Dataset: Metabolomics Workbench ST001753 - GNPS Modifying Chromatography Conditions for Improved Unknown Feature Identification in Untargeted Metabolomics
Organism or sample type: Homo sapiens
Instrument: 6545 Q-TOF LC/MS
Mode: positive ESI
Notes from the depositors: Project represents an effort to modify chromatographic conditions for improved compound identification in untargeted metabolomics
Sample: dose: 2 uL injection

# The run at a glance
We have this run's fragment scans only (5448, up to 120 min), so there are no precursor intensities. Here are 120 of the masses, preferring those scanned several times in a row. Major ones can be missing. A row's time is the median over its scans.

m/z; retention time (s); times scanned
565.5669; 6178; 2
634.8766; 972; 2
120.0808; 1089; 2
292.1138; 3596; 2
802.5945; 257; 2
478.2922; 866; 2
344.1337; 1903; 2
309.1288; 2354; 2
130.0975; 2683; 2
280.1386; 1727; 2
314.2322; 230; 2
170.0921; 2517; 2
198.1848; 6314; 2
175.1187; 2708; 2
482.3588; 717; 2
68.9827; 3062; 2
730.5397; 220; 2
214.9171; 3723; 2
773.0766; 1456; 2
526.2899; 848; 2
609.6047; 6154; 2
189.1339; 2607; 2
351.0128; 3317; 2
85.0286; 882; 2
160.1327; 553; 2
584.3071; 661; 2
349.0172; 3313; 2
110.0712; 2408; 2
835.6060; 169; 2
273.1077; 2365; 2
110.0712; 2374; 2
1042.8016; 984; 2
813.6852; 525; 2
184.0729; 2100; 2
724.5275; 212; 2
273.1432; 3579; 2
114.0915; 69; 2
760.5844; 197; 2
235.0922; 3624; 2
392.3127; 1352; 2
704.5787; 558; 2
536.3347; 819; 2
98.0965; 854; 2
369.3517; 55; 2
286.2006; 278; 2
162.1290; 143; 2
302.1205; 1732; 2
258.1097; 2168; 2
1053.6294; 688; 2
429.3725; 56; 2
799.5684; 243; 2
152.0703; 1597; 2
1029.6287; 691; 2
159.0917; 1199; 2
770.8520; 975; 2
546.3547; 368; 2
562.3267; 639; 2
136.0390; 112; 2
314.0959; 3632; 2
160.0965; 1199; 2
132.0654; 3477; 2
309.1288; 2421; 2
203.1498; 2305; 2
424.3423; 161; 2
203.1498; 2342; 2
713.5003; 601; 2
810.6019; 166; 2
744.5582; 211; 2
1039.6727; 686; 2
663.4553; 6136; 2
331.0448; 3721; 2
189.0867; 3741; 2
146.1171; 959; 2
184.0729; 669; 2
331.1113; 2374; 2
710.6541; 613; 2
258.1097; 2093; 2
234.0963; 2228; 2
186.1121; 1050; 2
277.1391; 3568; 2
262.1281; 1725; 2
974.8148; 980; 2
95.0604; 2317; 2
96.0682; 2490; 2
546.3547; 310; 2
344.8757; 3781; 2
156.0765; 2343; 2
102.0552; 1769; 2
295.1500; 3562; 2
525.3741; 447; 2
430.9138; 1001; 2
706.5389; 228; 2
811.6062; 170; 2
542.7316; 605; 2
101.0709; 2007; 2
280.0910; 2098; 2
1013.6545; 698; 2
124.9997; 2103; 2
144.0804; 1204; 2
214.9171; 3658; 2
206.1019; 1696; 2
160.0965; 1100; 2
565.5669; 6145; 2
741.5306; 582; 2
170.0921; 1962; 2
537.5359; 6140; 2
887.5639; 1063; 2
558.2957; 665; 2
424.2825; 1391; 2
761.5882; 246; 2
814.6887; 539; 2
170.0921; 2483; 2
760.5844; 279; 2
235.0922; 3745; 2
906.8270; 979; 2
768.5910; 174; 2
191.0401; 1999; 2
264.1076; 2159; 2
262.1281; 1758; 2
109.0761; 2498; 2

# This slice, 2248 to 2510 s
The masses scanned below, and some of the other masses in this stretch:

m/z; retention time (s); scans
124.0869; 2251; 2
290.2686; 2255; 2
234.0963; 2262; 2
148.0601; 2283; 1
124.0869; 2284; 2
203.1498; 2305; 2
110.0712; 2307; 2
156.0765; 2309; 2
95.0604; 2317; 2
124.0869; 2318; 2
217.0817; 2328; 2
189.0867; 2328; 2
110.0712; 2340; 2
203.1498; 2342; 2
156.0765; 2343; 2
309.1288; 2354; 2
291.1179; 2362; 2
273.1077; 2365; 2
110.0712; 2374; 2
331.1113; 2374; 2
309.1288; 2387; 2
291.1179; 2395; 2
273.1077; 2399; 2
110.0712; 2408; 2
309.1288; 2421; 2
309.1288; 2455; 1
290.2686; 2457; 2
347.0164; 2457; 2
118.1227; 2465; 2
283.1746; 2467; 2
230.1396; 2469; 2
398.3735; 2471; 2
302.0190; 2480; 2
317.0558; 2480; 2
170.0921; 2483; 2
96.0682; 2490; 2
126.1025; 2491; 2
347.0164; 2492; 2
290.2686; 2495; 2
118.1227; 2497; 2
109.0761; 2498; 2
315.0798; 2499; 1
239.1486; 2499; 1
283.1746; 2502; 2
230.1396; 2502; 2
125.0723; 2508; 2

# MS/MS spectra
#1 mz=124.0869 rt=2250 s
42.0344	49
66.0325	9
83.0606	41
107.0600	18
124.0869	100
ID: The ion is C6H10N3+.
Peak formulas, by exact mass: m/z 124.0869 C6H10N3+ (precursor); m/z 107.0600 C6H7N2+; m/z 83.0606 C4H7N2+; m/z 42.0344 C2H4N+

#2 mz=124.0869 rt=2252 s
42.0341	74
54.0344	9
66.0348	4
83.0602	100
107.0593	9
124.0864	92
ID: The ion is C6H10N3+.
Peak formulas, by exact mass: m/z 124.0864 C6H10N3+ (precursor); m/z 107.0593 C6H7N2+; m/z 83.0602 C4H7N2+; m/z 54.0344 C3H4N+; m/z 42.0341 C2H4N+

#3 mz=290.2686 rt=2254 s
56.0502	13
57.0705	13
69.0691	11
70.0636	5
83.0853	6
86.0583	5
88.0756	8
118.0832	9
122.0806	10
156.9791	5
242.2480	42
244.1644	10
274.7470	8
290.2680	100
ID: The ion is C16H36NO3+.
Peak formulas, by exact mass: m/z 290.2680 C16H36NO3+ (precursor); m/z 242.2480 C15H32NO+; m/z 122.0806 C4H12NO3+; m/z 88.0756 C4H10NO+; m/z 83.0853 C6H11+; m/z 69.0691 C5H9+; m/z 57.0705 C4H9+; m/z 56.0502 C3H6N+
Possible structures for C16H32O3 [M+NH4]+ (probability): 16-hydroxypalmitic acid, O=C(O)CCCCCCCCCCCCCCCO 0.10; 3-Hydroxyhexadecanoic acid, CCCCCCCCCCCCCC(O)CC(=O)O 0.04; not listed 0.86

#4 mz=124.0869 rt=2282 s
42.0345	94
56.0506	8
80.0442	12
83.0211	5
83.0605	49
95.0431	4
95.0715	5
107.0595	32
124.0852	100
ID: The ion is C6H10N3+.
Peak formulas, by exact mass: m/z 124.0852 C6H10N3+ (precursor); m/z 107.0595 C6H7N2+; m/z 83.0605 C4H7N2+; m/z 42.0345 C2H4N+

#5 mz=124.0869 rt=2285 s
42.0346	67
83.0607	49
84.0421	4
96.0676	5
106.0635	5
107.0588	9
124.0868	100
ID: The ion is C6H10N3+.
Peak formulas, by exact mass: m/z 124.0868 C6H10N3+ (precursor); m/z 83.0607 C4H7N2+; m/z 42.0346 C2H4N+

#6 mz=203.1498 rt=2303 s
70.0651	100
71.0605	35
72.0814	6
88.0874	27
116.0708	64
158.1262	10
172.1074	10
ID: [M+H]+ of Symmetric dimethylarginine (C8H18N4O2); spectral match. C(CNC(=NC)NC)CC(N)C(=O)O Alternative with the same formula: N,N-dimethylarginine (CN(C)C(=N)NCCCC(N)C(=O)O). Compound class: Organic acids and derivatives > Carboxylic acids and derivatives.
Peak formulas, by exact mass: m/z 172.1074 C7H14N3O2+; m/z 116.0708 C5H10NO2+; m/z 88.0874 C3H10N3+; m/z 72.0814 C4H10N+; m/z 71.0605 C3H7N2+; m/z 70.0651 C4H8N+

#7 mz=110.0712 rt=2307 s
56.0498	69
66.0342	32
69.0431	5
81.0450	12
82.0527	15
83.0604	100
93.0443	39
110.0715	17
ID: The ion is C5H8N3+. Possibly formed in the source.
Peak formulas, by exact mass: m/z 110.0715 C5H8N3+ (precursor); m/z 93.0443 C5H5N2+; m/z 83.0604 C4H7N2+; m/z 81.0450 C4H5N2+; m/z 66.0342 C4H4N+; m/z 56.0498 C3H6N+

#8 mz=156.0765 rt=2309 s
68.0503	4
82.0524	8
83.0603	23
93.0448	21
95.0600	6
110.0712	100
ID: [M+H]+, C6H9N3O2, NC(Cc1cnc[nH]1)C(=O)O, histidine [level 2]. Belongs to Organic acids and derivatives > Carboxylic acids and derivatives.
Peak formulas, by exact mass: m/z 110.0712 C5H8N3+ histidine immonium; m/z 95.0600 C5H7N2+; m/z 93.0448 C5H5N2+; m/z 83.0603 C4H7N2+; m/z 68.0503 C4H6N+

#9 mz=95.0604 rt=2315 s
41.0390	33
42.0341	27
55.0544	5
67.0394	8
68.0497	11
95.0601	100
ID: Tentative: 3-Pyridinamine (C5H6N2, [M+H]+), c1(N)cccnc1, or a close isomer. Belongs to Organoheterocyclic compounds / Pyridines and derivatives.
Peak formulas, by exact mass: m/z 95.0601 C5H7N2+ (precursor); m/z 68.0497 C4H6N+; m/z 55.0544 C4H7+; m/z 42.0341 C2H4N+; m/z 41.0390 C3H5+

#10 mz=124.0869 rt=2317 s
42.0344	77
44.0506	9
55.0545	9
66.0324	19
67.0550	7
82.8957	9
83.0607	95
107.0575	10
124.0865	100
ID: The ion is C6H10N3+.
Peak formulas, by exact mass: m/z 124.0865 C6H10N3+ (precursor); m/z 83.0607 C4H7N2+; m/z 67.0550 C5H7+; m/z 55.0545 C4H7+; m/z 42.0344 C2H4N+

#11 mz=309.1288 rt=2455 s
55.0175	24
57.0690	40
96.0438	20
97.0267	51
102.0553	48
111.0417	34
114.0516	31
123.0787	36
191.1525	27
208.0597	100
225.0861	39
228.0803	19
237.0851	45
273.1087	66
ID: The ion is C11H21N2O8+. A better scan would help confirm this.
Peak formulas, by exact mass: m/z 273.1087 C11H17N2O6+; m/z 237.0851 C11H13N2O4+; m/z 225.0861 C10H13N2O4+; m/z 208.0597 C10H10NO4+; m/z 102.0553 C4H8NO2+; m/z 96.0438 C5H6NO+; m/z 57.0690 C4H9+; m/z 55.0175 C3H3O+

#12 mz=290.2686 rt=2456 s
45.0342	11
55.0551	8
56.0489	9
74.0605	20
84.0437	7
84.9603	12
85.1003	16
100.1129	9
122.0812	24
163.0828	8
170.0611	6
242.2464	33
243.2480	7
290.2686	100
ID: Best ion formula, uncertain: C16H36NO3+.
Peak formulas, by exact mass: m/z 290.2686 C16H36NO3+ (precursor); m/z 242.2464 C15H32NO+; m/z 122.0812 C4H12NO3+; m/z 85.1003 C6H13+; m/z 84.0437 C4H6NO+; m/z 74.0605 C3H8NO+; m/z 56.0489 C3H6N+; m/z 55.0551 C4H7+; m/z 45.0342 C2H5O+
Possible structures for C16H32O3 [M+NH4]+ (probability): hydroxyhexadecanoate, CCCCCCCCCCCCCCC(O)C(=O)O 0.26; not listed 0.74

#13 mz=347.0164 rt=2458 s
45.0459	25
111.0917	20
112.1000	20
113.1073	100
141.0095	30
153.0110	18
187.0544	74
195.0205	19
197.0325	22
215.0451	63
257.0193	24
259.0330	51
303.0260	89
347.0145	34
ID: Mass differences fit CO2 to 303.0260. Fragments with one fitting formula: 113.1073 C6H13N2+, 111.0917 C6H11N2+.

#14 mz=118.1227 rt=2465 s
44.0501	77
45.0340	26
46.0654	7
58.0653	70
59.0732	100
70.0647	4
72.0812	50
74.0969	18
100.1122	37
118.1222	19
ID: [M+H]+ of C6H15NO, probably N,N-Diethylethanolamine, CCN(CC)CCO. Class: Organonitrogen compounds.
Peak formulas, by exact mass: m/z 118.1222 C6H16NO+ (precursor); m/z 100.1122 C6H14N+; m/z 74.0969 C4H12N+; m/z 72.0812 C4H10N+; m/z 70.0647 C4H8N+; m/z 58.0653 C3H8N+; m/z 46.0654 C2H8N+; m/z 45.0340 C2H5O+; m/z 44.0501 C2H6N+
Possible structures for C6H15NO [M+H]+ (probability): N,N-Diethylethanolamine, CCN(CC)CCO 0.80; not listed 0.20

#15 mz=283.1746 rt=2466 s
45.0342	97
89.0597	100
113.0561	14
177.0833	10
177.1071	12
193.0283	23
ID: Tentatively Hexaethylene glycol, OCCOCCOCCOCCOCCOCCO (C12H26O7, [M+H]+). Class: Organooxygen compounds.
Peak formulas, by exact mass: m/z 89.0597 C4H9O2+; m/z 45.0342 C2H5O+
Possible structures for C12H26O7 [M+H]+ (probability): Hexaethylene glycol, OCCOCCOCCOCCOCCOCCO 0.67; not listed 0.33

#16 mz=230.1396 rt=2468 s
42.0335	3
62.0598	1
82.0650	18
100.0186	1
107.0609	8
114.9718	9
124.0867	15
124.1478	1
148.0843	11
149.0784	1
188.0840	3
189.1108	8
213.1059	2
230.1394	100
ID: Best ion formula, uncertain: C12H16N5+. A better scan would help confirm this.
Peak formulas, by exact mass: m/z 230.1394 C12H16N5+ (precursor); m/z 124.0867 C6H10N3+; m/z 107.0609 C6H7N2+; m/z 82.0650 C5H8N+; m/z 42.0335 C2H4N+

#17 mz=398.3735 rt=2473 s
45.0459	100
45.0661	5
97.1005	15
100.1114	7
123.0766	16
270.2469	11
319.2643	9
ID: Fragments with one fitting formula: 100.1114 C6H14N+, 97.1005 C7H13+.

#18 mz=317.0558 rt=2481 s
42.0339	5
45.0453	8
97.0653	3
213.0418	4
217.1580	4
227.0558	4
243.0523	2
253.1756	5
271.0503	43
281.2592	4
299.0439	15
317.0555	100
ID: Tentative formulas, best first: C10H13N4O6S+, score 0.14. Mass differences fit H2O to 299.0439, CH2O2 to 271.0503. Fragments with one fitting formula: 97.0653 C6H9O+, 42.0339 C2H4N+.

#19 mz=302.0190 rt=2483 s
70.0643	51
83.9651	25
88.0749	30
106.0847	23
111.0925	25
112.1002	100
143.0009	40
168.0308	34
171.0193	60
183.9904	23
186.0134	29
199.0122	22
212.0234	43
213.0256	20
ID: Fragments with one fitting formula: 88.0749 C4H10NO+, 70.0643 C4H8N+.

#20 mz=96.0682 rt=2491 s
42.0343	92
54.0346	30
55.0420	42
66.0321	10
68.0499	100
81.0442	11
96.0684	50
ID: Fragments with one fitting formula: 81.0442 C4H5N2+, 68.0499 C4H6N+, 54.0346 C3H4N+, 42.0343 C2H4N+.

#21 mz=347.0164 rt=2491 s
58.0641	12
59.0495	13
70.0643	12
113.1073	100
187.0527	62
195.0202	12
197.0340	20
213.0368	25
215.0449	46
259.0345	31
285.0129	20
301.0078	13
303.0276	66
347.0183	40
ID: Tentative formulas, best first: C9H14N2NaO7P2+, score 0.09. Mass differences fit CO2 to 303.0276. Fragments with one fitting formula: 113.1073 C6H13N2+, 70.0643 C4H8N+, 59.0495 C3H7O+, 58.0641 C3H8N+.

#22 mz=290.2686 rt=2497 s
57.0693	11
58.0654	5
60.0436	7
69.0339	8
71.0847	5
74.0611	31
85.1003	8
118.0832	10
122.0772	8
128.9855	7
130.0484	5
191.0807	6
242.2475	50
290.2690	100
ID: Best ion formula, uncertain: C16H36NO3+.
Peak formulas, by exact mass: m/z 290.2690 C16H36NO3+ (precursor); m/z 242.2475 C15H32NO+; m/z 85.1003 C6H13+; m/z 71.0847 C5H11+; m/z 69.0339 C4H5O+; m/z 60.0436 C2H6NO+; m/z 58.0654 C3H8N+; m/z 57.0693 C4H9+
Possible structures for C16H32O3 [M+NH4]+ (probability): hydroxyhexadecanoate, CCCCCCCCCCCCCCC(O)C(=O)O 0.10; not listed 0.90

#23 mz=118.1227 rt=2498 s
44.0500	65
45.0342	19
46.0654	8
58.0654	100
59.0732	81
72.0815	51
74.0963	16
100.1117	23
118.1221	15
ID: Level 3: C6H15NO | [M+H]+ | N,N-Diethylethanolamine or isomer | CCN(CC)CCO. Belongs to Organonitrogen compounds.
Peak formulas, by exact mass: m/z 118.1221 C6H16NO+ (precursor); m/z 100.1117 C6H14N+; m/z 74.0963 C4H12N+; m/z 72.0815 C4H10N+; m/z 58.0654 C3H8N+; m/z 46.0654 C2H8N+; m/z 45.0342 C2H5O+; m/z 44.0500 C2H6N+

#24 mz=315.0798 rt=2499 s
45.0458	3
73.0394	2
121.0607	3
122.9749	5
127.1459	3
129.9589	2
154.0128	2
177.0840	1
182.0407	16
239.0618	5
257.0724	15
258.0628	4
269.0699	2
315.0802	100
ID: Tentatively EDTA, O=C(O)CN(CCN(CC(=O)O)CC(=O)O)CC(=O)O (C10H16N2O8, [M+Na]+). Class: Carboxylic acids and derivatives.
Peak formulas, by exact mass: m/z 315.0802 C10H16N2NaO8+ (precursor); m/z 257.0724 C8H14N2NaO6+; m/z 239.0618 C8H12N2NaO5+; m/z 154.0128 C6H4NO4+; m/z 121.0607 C3H9N2O3+; m/z 73.0394 C2H5N2O+
Possible structures for C10H16N2O8 [M+Na]+ (probability): EDTA, O=C(O)CN(CCN(CC(=O)O)CC(=O)O)CC(=O)O 0.67; not listed 0.33

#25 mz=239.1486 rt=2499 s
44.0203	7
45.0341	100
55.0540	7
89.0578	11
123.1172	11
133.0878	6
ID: Likely pentaethylene glycol, OCCOCCOCCOCCOCCO or a close isomer (C10H22O6, [M+H]+). Class: Organooxygen compounds.
Peak formulas, by exact mass: m/z 123.1172 C9H15+; m/z 55.0540 C4H7+; m/z 45.0341 C2H5O+
Possible structures for C10H22O6 [M+H]+ (probability): pentaethylene glycol, OCCOCCOCCOCCOCCO 0.37; not listed 0.63

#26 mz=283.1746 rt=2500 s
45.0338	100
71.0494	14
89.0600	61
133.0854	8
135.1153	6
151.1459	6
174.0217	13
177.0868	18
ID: Tentatively Hexaethylene glycol, OCCOCCOCCOCCOCCOCCO (C12H26O7, [M+H]+). Class: Organooxygen compounds.
Peak formulas, by exact mass: m/z 133.0854 C6H13O3+; m/z 89.0600 C4H9O2+; m/z 71.0494 C4H7O+; m/z 45.0338 C2H5O+
Possible structures for C12H26O7 [M+H]+ (probability): Hexaethylene glycol, OCCOCCOCCOCCOCCOCCO 0.68; not listed 0.32

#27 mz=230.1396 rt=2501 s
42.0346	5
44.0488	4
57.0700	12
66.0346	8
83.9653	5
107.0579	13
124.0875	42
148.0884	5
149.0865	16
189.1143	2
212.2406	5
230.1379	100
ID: Best ion formula, uncertain: C12H16N5+. A better scan would help confirm this.
Peak formulas, by exact mass: m/z 230.1379 C12H16N5+ (precursor); m/z 124.0875 C6H10N3+; m/z 66.0346 C4H4N+; m/z 57.0700 C4H9+; m/z 44.0488 C2H6N+; m/z 42.0346 C2H4N+

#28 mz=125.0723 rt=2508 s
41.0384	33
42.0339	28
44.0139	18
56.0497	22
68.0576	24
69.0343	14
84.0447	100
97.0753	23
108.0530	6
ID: The ion is C6H9N2O+.
Peak formulas, by exact mass: m/z 97.0753 C5H9N2+; m/z 84.0447 C4H6NO+; m/z 69.0343 C4H5O+; m/z 56.0497 C3H6N+; m/z 44.0139 CH2NO+; m/z 42.0339 C2H4N+; m/z 41.0384 C3H5+

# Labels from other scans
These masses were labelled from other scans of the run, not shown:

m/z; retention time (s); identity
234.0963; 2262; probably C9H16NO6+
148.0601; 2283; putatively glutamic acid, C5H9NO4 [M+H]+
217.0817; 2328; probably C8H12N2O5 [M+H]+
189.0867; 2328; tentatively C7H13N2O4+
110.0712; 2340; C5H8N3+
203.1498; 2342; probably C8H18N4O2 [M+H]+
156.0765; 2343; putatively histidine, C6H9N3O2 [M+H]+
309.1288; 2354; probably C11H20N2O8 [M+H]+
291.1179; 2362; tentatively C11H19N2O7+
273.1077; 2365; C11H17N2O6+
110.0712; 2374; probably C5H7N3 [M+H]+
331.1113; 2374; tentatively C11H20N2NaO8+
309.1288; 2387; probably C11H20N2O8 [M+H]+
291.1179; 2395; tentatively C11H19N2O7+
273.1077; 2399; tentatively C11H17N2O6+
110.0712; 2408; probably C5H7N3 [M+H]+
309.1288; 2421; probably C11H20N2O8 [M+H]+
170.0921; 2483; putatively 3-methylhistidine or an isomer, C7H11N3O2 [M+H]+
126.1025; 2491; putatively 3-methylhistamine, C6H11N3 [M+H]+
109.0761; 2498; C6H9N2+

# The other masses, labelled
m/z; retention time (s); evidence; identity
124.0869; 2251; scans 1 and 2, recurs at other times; C6H10N3+ (perhaps background, or a peak's tail)
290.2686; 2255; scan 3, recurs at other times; C16H36NO3+ (perhaps background, or a peak's tail)
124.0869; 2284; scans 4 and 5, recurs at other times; C6H10N3+ (perhaps background, or a peak's tail)
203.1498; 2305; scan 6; putatively Symmetric dimethylarginine or an isomer, C8H18N4O2 [M+H]+
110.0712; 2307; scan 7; C5H8N3+
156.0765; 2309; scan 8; putatively histidine, C6H9N3O2 [M+H]+
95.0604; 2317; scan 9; tentatively 3-Pyridinamine or an isomer, C5H6N2 [M+H]+
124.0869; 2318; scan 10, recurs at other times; C6H10N3+ (perhaps background, or a peak's tail)
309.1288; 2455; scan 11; probably C11H21N2O8+
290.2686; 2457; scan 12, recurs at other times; tentatively C16H36NO3+ (perhaps background, or a peak's tail)
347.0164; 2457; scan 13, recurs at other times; unassigned (perhaps background, or a peak's tail)
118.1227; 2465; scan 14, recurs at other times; likely N,N-Diethylethanolamine, C6H15NO [M+H]+, usually a lab contaminant (perhaps background, or a peak's tail)
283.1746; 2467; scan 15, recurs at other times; tentatively Hexaethylene glycol, C12H26O7 [M+H]+, usually a lab contaminant (perhaps background, or a peak's tail)
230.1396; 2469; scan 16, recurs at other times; tentatively C12H16N5+ (perhaps background, or a peak's tail)
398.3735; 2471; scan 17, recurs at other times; unassigned (perhaps background, or a peak's tail)
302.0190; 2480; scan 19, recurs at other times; unassigned (perhaps background, or a peak's tail)
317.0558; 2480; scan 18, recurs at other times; unassigned (perhaps background, or a peak's tail)
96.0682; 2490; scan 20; unassigned
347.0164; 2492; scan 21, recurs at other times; unassigned (perhaps background, or a peak's tail)
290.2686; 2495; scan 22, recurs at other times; tentatively C16H36NO3+ (perhaps background, or a peak's tail)
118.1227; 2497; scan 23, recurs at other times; tentatively N,N-Diethylethanolamine or an isomer, C6H15NO [M+H]+, usually a lab contaminant (perhaps background, or a peak's tail)
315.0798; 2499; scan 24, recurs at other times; tentatively EDTA, C10H16N2O8 [M+Na]+, usually a lab contaminant (perhaps background, or a peak's tail)
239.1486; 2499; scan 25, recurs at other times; likely pentaethylene glycol or an isomer, C10H22O6 [M+H]+, usually a lab contaminant (perhaps background, or a peak's tail)
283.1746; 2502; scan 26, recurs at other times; tentatively Hexaethylene glycol, C12H26O7 [M+H]+, usually a lab contaminant (perhaps background, or a peak's tail)
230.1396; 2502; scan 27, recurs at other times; tentatively C12H16N5+ (perhaps background, or a peak's tail)
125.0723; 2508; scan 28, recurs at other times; C6H9N2O+ (perhaps background, or a peak's tail)